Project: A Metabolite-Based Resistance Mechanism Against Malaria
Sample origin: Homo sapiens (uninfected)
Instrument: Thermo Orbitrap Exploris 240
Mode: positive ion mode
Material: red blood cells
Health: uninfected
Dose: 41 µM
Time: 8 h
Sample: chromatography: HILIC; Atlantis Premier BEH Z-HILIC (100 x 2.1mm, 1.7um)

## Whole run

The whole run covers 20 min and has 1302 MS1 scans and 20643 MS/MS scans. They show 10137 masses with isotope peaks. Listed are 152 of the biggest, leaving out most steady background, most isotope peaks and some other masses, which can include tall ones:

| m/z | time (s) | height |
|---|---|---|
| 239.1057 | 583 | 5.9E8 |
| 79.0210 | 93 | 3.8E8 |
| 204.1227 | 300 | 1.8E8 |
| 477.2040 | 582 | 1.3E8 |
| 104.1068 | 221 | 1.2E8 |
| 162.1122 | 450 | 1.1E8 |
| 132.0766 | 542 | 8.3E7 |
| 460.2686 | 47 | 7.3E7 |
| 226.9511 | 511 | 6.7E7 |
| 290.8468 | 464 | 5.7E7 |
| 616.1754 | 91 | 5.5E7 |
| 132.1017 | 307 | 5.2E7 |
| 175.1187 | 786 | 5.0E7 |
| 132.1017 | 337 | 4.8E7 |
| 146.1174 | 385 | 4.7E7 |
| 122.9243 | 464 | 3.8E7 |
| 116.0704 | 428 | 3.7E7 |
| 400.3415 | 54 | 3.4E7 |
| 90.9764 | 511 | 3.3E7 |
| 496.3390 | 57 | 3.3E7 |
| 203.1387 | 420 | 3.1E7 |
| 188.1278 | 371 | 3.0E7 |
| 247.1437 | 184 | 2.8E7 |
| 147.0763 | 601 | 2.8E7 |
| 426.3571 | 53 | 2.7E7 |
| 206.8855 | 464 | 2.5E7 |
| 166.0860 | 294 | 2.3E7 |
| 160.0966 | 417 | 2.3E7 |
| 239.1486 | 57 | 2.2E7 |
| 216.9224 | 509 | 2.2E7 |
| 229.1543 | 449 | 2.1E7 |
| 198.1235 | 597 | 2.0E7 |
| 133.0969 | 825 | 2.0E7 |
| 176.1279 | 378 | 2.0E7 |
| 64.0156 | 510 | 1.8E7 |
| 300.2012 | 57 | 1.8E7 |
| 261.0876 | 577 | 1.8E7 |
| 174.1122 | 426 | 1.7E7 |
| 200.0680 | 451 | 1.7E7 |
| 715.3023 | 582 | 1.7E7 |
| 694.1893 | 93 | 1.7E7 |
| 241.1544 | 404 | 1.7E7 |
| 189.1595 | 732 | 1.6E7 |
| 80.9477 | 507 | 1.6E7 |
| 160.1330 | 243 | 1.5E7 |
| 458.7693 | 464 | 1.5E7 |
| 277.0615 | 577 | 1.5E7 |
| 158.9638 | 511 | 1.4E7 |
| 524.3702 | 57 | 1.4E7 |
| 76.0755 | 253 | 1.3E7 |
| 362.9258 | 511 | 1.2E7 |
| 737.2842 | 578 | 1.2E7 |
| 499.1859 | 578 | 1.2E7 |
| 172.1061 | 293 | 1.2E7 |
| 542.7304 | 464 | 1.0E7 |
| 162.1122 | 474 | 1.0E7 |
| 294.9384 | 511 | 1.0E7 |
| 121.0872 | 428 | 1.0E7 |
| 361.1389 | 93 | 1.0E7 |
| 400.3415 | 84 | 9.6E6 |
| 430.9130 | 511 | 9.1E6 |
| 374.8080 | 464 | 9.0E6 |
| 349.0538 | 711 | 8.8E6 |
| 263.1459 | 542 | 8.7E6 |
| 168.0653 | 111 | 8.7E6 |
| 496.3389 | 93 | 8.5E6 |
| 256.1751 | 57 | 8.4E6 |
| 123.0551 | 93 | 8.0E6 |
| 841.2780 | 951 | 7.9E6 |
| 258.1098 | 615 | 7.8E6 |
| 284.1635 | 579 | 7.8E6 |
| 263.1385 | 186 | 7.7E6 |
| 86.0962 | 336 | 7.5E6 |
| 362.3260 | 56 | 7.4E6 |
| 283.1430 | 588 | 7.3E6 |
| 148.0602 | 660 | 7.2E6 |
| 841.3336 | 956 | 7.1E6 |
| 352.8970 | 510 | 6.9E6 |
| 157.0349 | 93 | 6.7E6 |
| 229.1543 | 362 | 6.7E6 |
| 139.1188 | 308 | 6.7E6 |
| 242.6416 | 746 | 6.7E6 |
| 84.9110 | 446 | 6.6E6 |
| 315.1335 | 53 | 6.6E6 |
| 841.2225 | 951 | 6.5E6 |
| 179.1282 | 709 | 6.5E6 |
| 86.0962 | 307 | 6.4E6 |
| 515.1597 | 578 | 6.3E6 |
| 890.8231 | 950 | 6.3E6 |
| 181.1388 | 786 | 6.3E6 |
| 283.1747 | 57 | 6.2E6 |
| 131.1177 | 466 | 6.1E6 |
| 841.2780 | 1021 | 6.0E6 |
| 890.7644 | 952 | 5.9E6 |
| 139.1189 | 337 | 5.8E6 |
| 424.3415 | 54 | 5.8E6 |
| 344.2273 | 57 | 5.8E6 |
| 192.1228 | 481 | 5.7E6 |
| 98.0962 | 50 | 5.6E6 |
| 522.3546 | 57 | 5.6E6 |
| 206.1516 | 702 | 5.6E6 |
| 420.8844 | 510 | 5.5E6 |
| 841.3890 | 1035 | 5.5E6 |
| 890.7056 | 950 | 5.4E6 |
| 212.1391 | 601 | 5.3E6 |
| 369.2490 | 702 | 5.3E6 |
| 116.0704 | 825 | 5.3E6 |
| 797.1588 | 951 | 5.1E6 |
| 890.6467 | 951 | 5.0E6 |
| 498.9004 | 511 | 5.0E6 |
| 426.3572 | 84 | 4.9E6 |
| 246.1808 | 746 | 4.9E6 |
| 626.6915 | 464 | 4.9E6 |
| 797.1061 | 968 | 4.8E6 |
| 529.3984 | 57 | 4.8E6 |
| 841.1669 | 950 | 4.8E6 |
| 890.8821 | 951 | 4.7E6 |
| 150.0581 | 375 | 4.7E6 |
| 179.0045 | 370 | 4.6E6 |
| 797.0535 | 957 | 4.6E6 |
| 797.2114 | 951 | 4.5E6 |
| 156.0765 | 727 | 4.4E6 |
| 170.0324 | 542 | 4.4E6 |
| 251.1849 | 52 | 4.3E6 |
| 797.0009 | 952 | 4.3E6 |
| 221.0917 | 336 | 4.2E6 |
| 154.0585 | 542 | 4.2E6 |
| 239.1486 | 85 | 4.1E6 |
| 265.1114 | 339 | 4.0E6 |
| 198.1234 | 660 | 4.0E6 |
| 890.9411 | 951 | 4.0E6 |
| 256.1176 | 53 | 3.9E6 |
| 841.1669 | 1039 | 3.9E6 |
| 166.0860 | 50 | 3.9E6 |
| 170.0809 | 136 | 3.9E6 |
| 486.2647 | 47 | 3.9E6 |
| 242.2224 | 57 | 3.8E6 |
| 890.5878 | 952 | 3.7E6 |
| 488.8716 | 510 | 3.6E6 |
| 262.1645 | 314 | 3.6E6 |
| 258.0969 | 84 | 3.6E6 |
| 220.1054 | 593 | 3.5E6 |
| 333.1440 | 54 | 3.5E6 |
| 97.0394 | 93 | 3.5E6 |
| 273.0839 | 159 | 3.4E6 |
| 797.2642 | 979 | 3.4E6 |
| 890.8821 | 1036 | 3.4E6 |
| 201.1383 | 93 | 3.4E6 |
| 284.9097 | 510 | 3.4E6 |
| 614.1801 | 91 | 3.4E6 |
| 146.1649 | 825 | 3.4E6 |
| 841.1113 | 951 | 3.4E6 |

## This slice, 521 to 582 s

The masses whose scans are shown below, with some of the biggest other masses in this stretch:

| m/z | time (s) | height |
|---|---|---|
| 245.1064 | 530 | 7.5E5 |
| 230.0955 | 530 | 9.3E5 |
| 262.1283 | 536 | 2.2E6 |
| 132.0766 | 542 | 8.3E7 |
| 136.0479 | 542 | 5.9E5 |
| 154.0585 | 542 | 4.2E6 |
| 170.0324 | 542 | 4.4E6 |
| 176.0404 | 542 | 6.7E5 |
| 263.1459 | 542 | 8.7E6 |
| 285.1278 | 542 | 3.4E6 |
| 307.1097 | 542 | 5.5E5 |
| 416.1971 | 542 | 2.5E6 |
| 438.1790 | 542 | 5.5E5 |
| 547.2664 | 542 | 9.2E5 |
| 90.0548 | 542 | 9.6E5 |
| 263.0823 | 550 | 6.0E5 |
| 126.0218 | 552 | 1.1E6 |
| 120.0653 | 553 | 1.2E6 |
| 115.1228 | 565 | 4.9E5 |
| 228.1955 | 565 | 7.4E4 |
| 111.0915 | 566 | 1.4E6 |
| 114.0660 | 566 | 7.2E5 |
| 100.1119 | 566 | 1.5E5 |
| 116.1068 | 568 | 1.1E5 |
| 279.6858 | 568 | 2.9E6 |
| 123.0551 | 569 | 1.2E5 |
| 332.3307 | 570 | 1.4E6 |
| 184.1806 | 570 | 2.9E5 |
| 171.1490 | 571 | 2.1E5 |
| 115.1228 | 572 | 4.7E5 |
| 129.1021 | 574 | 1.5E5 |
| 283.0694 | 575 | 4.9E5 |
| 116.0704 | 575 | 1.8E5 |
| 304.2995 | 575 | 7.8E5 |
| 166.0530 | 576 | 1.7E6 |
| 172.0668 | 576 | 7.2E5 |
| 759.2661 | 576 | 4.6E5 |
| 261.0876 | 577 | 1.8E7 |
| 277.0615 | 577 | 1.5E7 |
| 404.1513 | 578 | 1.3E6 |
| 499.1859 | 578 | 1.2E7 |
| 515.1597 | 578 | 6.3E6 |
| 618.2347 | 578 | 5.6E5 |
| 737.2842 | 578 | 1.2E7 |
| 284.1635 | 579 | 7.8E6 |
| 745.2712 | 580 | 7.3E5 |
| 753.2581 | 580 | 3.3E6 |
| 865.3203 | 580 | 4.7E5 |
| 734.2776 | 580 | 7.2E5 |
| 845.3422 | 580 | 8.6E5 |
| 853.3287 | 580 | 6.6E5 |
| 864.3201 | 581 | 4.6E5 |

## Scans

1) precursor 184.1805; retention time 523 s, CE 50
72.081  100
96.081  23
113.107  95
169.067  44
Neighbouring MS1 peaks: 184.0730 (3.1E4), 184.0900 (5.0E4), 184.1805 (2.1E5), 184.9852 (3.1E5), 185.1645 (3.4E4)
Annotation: Composition C10H22N3+; not identified further. (p = 1.00).
Peak formulas, by exact mass: m/z 72.081 C4H10N+; m/z 96.081 C6H10N+ loss of C4H12N2; m/z 113.107 C6H13N2+ loss of C4H9N

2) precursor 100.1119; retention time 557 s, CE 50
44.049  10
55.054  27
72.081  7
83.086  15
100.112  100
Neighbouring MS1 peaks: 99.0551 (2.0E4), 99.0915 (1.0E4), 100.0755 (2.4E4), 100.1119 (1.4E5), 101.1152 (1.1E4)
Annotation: Ion C6H14N+, likely [M+H]+ of C6H13N; structure open. (p = 0.88).
Peak formulas, by exact mass: m/z 44.049 C2H6N+ loss of C4H8; m/z 55.054 C4H7+ loss of C2H7N; m/z 72.081 C4H10N+ loss of C2H4; m/z 83.086 C6H11+ loss of NH3; m/z 100.112 precursor
Ranked candidates for C6H13N [M+H]+: Cyclohexylamine, NC1CCCCC1: 8%; CC1CCCCN1: 7%; not listed: 85%

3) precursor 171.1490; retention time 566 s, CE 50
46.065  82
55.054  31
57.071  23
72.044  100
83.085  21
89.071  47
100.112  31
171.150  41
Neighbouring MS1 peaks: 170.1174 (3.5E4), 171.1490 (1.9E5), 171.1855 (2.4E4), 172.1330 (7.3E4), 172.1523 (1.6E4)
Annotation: C9H18N2O, seen as [M+H]+; assigned to 3-Cyclohexyl-1,1-dimethylurea, CN(C)C(=O)NC1CCCCC1. (p = 0.91). Class: Organic carbonic acids and derivatives.
Peak formulas, by exact mass: m/z 46.065 C2H8N+; m/z 55.054 C4H7+; m/z 57.071 C4H9+; m/z 72.044 C3H6NO+ loss of C6H13N; m/z 83.085 C6H11+ from *C1CCCCC1; m/z 89.071 C3H9N2O+ loss of C6H10; m/z 100.112 C6H14N+ from *NC1CCCCC1; m/z 171.150 precursor
Ranked candidates for C9H18N2O [M+H]+: 3-Cyclohexyl-1,1-dimethylurea, CN(C)C(=O)NC1CCCCC1: 91%; not listed: 9%

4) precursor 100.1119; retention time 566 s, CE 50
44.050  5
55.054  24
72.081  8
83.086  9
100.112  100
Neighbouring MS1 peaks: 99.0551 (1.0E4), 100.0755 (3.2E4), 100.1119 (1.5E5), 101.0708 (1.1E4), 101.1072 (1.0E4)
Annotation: Ion C6H14N+, likely [M+H]+ of C6H13N; structure open. (p = 0.88).
Peak formulas, by exact mass: m/z 44.050 C2H6N+ loss of C4H8; m/z 55.054 C4H7+ loss of C2H7N; m/z 72.081 C4H10N+ loss of C2H4; m/z 83.086 C6H11+ loss of NH3; m/z 100.112 precursor
Ranked candidates for C6H13N [M+H]+: Cyclohexylamine, NC1CCCCC1: 8%; CC1CCCCN1: 7%; not listed: 85%

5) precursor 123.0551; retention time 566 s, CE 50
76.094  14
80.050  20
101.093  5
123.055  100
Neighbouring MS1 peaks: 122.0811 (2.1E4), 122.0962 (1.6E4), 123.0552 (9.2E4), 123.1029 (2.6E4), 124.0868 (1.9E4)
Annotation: Ion C6H7N2O+, likely [M+H]+ of C6H6N2O; structure open. (p = 0.84).
Peak formulas, by exact mass: m/z 80.050 C5H6N+ loss of HNCO; m/z 123.055 precursor
Ranked candidates for C6H6N2O [M+H]+: Nicotinamide, NC(=O)c1cccnc1: 43%; Isonicotinamide, NC(=O)c1ccncc1: 9%; 4H-pyrrolo[1,2-e][1,2,5]oxadiazine, C1=NOc2cccn2C1: 6%; not listed: 42%

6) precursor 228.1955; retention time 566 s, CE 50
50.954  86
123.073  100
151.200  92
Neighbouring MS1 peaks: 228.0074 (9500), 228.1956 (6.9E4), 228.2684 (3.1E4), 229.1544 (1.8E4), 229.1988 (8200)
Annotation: Best ion formula, uncertain: C13H26NO2+.

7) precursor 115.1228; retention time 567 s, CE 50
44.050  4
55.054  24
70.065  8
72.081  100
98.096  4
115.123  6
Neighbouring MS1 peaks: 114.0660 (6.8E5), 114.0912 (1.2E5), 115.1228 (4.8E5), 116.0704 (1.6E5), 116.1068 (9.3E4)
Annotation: Ion C6H15N2+, likely [M+H]+ of C6H14N2; structure open. (p = 0.74).
Peak formulas, by exact mass: m/z 44.050 C2H6N+ loss of C4H9N; m/z 55.054 C4H7+ loss of C2H8N2; m/z 70.065 C4H8N+ loss of C2H7N; m/z 72.081 C4H10N+ loss of C2H5N; m/z 98.096 C6H12N+ loss of NH3; m/z 115.123 precursor
Ranked candidates for C6H14N2 [M+H]+: 2,4,5-trimethylimidazolidine, CC1NC(C)C(C)N1: 5%; 2-methyl-1,3-diazepane, CC1NCCCCN1: 4%; N'-ethenylbutane-1,4-diamine, C=CNCCCCN: 4%; 2-(aziridin-1-yl)-2-methylpropan-1-amine, CC(C)(CN)N1CC1: 3%; not listed: 84%

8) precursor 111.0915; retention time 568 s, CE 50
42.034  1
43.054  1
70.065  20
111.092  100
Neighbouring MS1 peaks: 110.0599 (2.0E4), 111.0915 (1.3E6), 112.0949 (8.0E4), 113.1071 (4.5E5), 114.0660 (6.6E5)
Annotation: Composition C6H11N2+; not identified further. (p = 0.99).
Peak formulas, by exact mass: m/z 42.034 C2H4N+ loss of C4H7N; m/z 43.054 C3H7+ loss of C3H4N2; m/z 70.065 C4H8N+ loss of C2H3N; m/z 111.092 precursor

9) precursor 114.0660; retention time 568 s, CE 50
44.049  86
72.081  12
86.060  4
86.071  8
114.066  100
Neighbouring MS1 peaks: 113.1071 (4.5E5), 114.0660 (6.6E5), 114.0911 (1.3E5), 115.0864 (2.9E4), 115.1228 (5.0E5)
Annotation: Likely Creatinine, CN1CC(=O)NC1=N (C4H7N3O, [M+H]+). (p = 0.87). Class: Carboxylic acids and derivatives.
Peak formulas, by exact mass: m/z 44.049 C2H6N+ loss of C2H2N2O; m/z 86.071 C3H8N3+ loss of CO; m/z 114.066 precursor
Ranked candidates for C4H7N3O [M+H]+: Creatinine, CN1CC(=O)NC1=N: 87%; not listed: 13%

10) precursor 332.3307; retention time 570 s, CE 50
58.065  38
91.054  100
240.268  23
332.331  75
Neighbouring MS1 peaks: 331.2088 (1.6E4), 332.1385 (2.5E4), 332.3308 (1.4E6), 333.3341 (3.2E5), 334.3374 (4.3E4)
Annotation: Composition C23H42N+; not identified further. (p = 1.00). Class: Benzene and substituted derivatives.
Peak formulas, by exact mass: m/z 58.065 C3H8N+; m/z 91.054 C7H7+; m/z 240.268 C16H34N+ loss of C7H8; m/z 332.331 precursor

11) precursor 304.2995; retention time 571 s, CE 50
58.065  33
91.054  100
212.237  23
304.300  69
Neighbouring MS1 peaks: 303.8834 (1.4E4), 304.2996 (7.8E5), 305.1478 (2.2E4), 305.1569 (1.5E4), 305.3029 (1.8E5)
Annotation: Composition C21H38N+; not identified further. (p = 1.00). Class: Benzene and substituted derivatives.
Peak formulas, by exact mass: m/z 58.065 C3H8N+; m/z 91.054 C7H7+; m/z 212.237 C14H30N+ loss of C7H8; m/z 304.300 precursor

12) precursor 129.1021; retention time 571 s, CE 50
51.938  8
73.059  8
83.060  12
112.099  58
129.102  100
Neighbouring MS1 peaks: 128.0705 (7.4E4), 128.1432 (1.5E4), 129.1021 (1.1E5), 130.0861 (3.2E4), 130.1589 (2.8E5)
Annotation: Composition C6H13N2O+; not identified further. (p = 0.98).
Peak formulas, by exact mass: m/z 83.060 C4H7N2+ loss of C2H6O; m/z 129.102 precursor
Ranked candidates for C6H12N2O [M+H]+: N-(3,4,5,6-tetrahydro-2H-azepin-7-yl)hydroxylamine, ONC1=NCCCCC1: 37%; not listed: 63%

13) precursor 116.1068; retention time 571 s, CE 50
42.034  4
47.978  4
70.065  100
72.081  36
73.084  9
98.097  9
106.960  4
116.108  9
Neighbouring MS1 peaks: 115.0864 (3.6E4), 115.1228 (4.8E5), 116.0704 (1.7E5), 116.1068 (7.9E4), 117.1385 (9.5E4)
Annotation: Composition C6H14NO+; not identified further. (p = 1.00).
Peak formulas, by exact mass: m/z 42.034 C2H4N+ loss of C4H10O; m/z 70.065 C4H8N+ loss of C2H6O; m/z 72.081 C4H10N+ loss of C2H4O; m/z 98.097 C6H12N+ loss of H2O; m/z 116.108 precursor

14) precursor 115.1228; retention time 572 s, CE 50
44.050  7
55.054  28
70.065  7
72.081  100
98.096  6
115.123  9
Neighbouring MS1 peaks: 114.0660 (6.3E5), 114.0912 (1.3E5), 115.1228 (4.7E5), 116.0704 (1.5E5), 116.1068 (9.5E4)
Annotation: Ion C6H15N2+, likely [M+H]+ of C6H14N2; structure open. (p = 0.74).
Peak formulas, by exact mass: m/z 44.050 C2H6N+ loss of C4H9N; m/z 55.054 C4H7+ loss of C2H8N2; m/z 70.065 C4H8N+ loss of C2H7N; m/z 72.081 C4H10N+ loss of C2H5N; m/z 98.096 C6H12N+ loss of NH3; m/z 115.123 precursor
Ranked candidates for C6H14N2 [M+H]+: 2,4,5-trimethylimidazolidine, CC1NC(C)C(C)N1: 5%; 2-methyl-1,3-diazepane, CC1NCCCCN1: 4%; N'-ethenylbutane-1,4-diamine, C=CNCCCCN: 4%; 2-(aziridin-1-yl)-2-methylpropan-1-amine, CC(C)(CN)N1CC1: 3%; not listed: 84%

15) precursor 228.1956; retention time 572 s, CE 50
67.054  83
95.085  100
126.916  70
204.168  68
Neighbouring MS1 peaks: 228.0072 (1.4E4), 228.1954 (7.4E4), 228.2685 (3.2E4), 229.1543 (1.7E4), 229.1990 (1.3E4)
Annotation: Composition C13H26NO2+; not identified further. (p = 0.99).
Peak formulas, by exact mass: m/z 67.054 C5H7+; m/z 95.085 C7H11+

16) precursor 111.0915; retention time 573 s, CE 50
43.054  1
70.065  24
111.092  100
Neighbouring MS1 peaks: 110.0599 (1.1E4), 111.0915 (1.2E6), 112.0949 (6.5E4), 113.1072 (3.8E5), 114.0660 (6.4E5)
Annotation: Composition C6H11N2+; not identified further. (p = 0.99).
Peak formulas, by exact mass: m/z 43.054 C3H7+ loss of C3H4N2; m/z 70.065 C4H8N+ loss of C2H3N; m/z 111.092 precursor

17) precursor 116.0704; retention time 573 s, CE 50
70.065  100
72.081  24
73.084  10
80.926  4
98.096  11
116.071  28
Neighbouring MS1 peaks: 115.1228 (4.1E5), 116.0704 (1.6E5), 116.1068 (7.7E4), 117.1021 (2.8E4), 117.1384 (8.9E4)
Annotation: C5H9NO2, seen as [M+H]+; assigned to Proline, O=C(O)C1CCCN1. (p = 0.95). Class: Carboxylic acids and derivatives.
Peak formulas, by exact mass: m/z 70.065 C4H8N+ pyrrolinium (proline/pyrrolidine immonium); m/z 72.081 C4H10N+ loss of CO2; m/z 116.071 precursor
Ranked candidates for C5H9NO2 [M+H]+: Proline, O=C(O)C1CCCN1: 95%; not listed: 5%

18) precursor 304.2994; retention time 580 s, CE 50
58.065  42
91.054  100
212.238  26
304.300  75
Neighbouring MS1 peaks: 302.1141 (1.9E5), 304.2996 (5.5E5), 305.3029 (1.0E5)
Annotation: Composition C21H38N+; not identified further. (p = 1.00). Class: Benzene and substituted derivatives.
Peak formulas, by exact mass: m/z 58.065 C3H8N+; m/z 91.054 C7H7+; m/z 212.238 C14H30N+ loss of C7H8; m/z 304.300 precursor

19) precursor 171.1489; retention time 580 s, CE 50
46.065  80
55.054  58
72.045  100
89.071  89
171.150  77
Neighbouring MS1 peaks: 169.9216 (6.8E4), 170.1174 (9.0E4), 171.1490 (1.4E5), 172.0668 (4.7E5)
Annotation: C9H18N2O, seen as [M+H]+; assigned to 3-Cyclohexyl-1,1-dimethylurea, CN(C)C(=O)NC1CCCCC1. (p = 0.92). Class: Organic carbonic acids and derivatives.
Peak formulas, by exact mass: m/z 46.065 C2H8N+; m/z 55.054 C4H7+; m/z 72.045 C3H6NO+ loss of C6H13N; m/z 89.071 C3H9N2O+ loss of C6H10; m/z 171.150 precursor
Ranked candidates for C9H18N2O [M+H]+: 3-Cyclohexyl-1,1-dimethylurea, CN(C)C(=O)NC1CCCCC1: 92%; not listed: 8%

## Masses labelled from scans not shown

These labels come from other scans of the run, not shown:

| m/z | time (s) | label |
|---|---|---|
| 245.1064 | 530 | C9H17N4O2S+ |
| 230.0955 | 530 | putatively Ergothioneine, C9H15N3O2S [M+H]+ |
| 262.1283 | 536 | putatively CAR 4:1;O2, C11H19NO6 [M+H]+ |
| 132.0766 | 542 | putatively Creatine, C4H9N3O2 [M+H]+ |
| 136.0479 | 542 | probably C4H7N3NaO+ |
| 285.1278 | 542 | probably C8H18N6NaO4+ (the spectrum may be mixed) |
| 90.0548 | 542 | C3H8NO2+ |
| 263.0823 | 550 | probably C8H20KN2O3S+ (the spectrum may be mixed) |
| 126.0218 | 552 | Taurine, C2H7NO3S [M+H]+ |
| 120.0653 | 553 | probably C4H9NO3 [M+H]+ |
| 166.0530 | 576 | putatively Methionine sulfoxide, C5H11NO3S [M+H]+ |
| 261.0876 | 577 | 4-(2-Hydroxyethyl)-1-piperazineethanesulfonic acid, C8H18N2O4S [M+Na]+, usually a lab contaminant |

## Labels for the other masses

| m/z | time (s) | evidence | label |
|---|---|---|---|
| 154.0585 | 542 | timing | probably [M+Na]+ of the molecule that gives 132.0766 (putatively Creatine) |
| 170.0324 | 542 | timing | probably [M+K]+ of the molecule that gives 132.0766 (putatively Creatine) |
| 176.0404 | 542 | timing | probably [M+2Na-H]+ of the molecule that gives 132.0766 (putatively Creatine) |
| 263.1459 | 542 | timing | probably [2M+H]+ of the molecule that gives 132.0766 (putatively Creatine) |
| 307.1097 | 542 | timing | probably [M+2Na-H]+ of the molecule that gives 285.1278 (C8H18N6O4) |
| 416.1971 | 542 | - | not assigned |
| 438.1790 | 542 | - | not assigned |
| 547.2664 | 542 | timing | probably [2M+Na]+ of the molecule that gives 285.1278 (C8H18N6O4) |
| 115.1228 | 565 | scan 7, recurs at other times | probably C6H14N2 [M+H]+ (perhaps background, or a peak's tail) |
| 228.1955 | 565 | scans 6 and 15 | tentatively C13H26NO2+ |
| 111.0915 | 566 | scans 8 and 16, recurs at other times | C6H11N2+ (perhaps background, or a peak's tail) |
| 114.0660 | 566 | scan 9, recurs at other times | likely Creatinine, C4H7N3O [M+H]+ (perhaps background, or a peak's tail) |
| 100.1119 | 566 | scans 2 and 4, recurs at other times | probably C6H13N [M+H]+ (perhaps background, or a peak's tail) |
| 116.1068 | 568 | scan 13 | C6H14NO+ |
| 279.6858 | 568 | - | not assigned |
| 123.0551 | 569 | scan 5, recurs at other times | probably C6H6N2O [M+H]+ (perhaps background, or a peak's tail) |
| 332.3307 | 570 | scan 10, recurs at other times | C23H42N+ (perhaps background, or a peak's tail) |
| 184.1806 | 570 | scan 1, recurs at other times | C10H22N3+ (perhaps background, or a peak's tail) |
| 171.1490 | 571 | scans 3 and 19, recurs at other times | 3-Cyclohexyl-1,1-dimethylurea, C9H18N2O [M+H]+ (perhaps background, or a peak's tail) |
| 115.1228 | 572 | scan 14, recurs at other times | probably C6H14N2 [M+H]+ (perhaps background, or a peak's tail) |
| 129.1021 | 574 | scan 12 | C6H13N2O+ |
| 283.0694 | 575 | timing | probably [M+2Na-H]+ of the molecule that gives 261.0876 (C8H18N2O4S), usually a lab contaminant |
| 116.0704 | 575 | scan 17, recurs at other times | Proline, C5H9NO2 [M+H]+ (perhaps background, or a peak's tail) |
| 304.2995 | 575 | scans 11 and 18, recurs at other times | C21H38N+ (perhaps background, or a peak's tail) |
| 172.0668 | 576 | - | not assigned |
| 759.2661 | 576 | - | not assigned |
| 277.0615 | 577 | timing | probably [M+K]+ of the molecule that gives 261.0876 (C8H18N2O4S), usually a lab contaminant |
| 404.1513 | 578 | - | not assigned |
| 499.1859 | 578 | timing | probably [2M+Na]+ of the molecule that gives 261.0876 (C8H18N2O4S), usually a lab contaminant |
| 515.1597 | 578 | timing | probably [2M+K]+ of the molecule that gives 261.0876 (C8H18N2O4S), usually a lab contaminant |
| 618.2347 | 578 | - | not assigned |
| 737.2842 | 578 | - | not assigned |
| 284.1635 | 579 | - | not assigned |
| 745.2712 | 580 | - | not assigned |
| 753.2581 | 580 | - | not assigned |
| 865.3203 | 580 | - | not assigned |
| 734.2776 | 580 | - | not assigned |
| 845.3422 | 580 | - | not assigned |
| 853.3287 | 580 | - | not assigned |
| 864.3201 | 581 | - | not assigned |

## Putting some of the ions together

- At 542 s, 5 masses probably come from one molecule, putatively Creatine (C4H9N3O2): 132.0766 [M+H]+, 154.0585 [M+Na]+, 170.0324 [M+K]+, 176.0404 [M+2Na-H]+ and 263.1459 [2M+H]+.
- At 542 s, 3 masses probably come from one molecule, C8H18N6O4: 285.1278 [M+Na]+, 307.1097 [M+2Na-H]+ and 547.2664 [2M+Na]+.
- At 577 s, 5 masses probably come from one molecule, 4-(2-Hydroxyethyl)-1-piperazineethanesulfonic acid (C8H18N2O4S), usually a lab contaminant: 261.0876 [M+Na]+, 277.0615 [M+K]+, 283.0694 [M+2Na-H]+, 499.1859 [2M+Na]+ and 515.1597 [2M+K]+.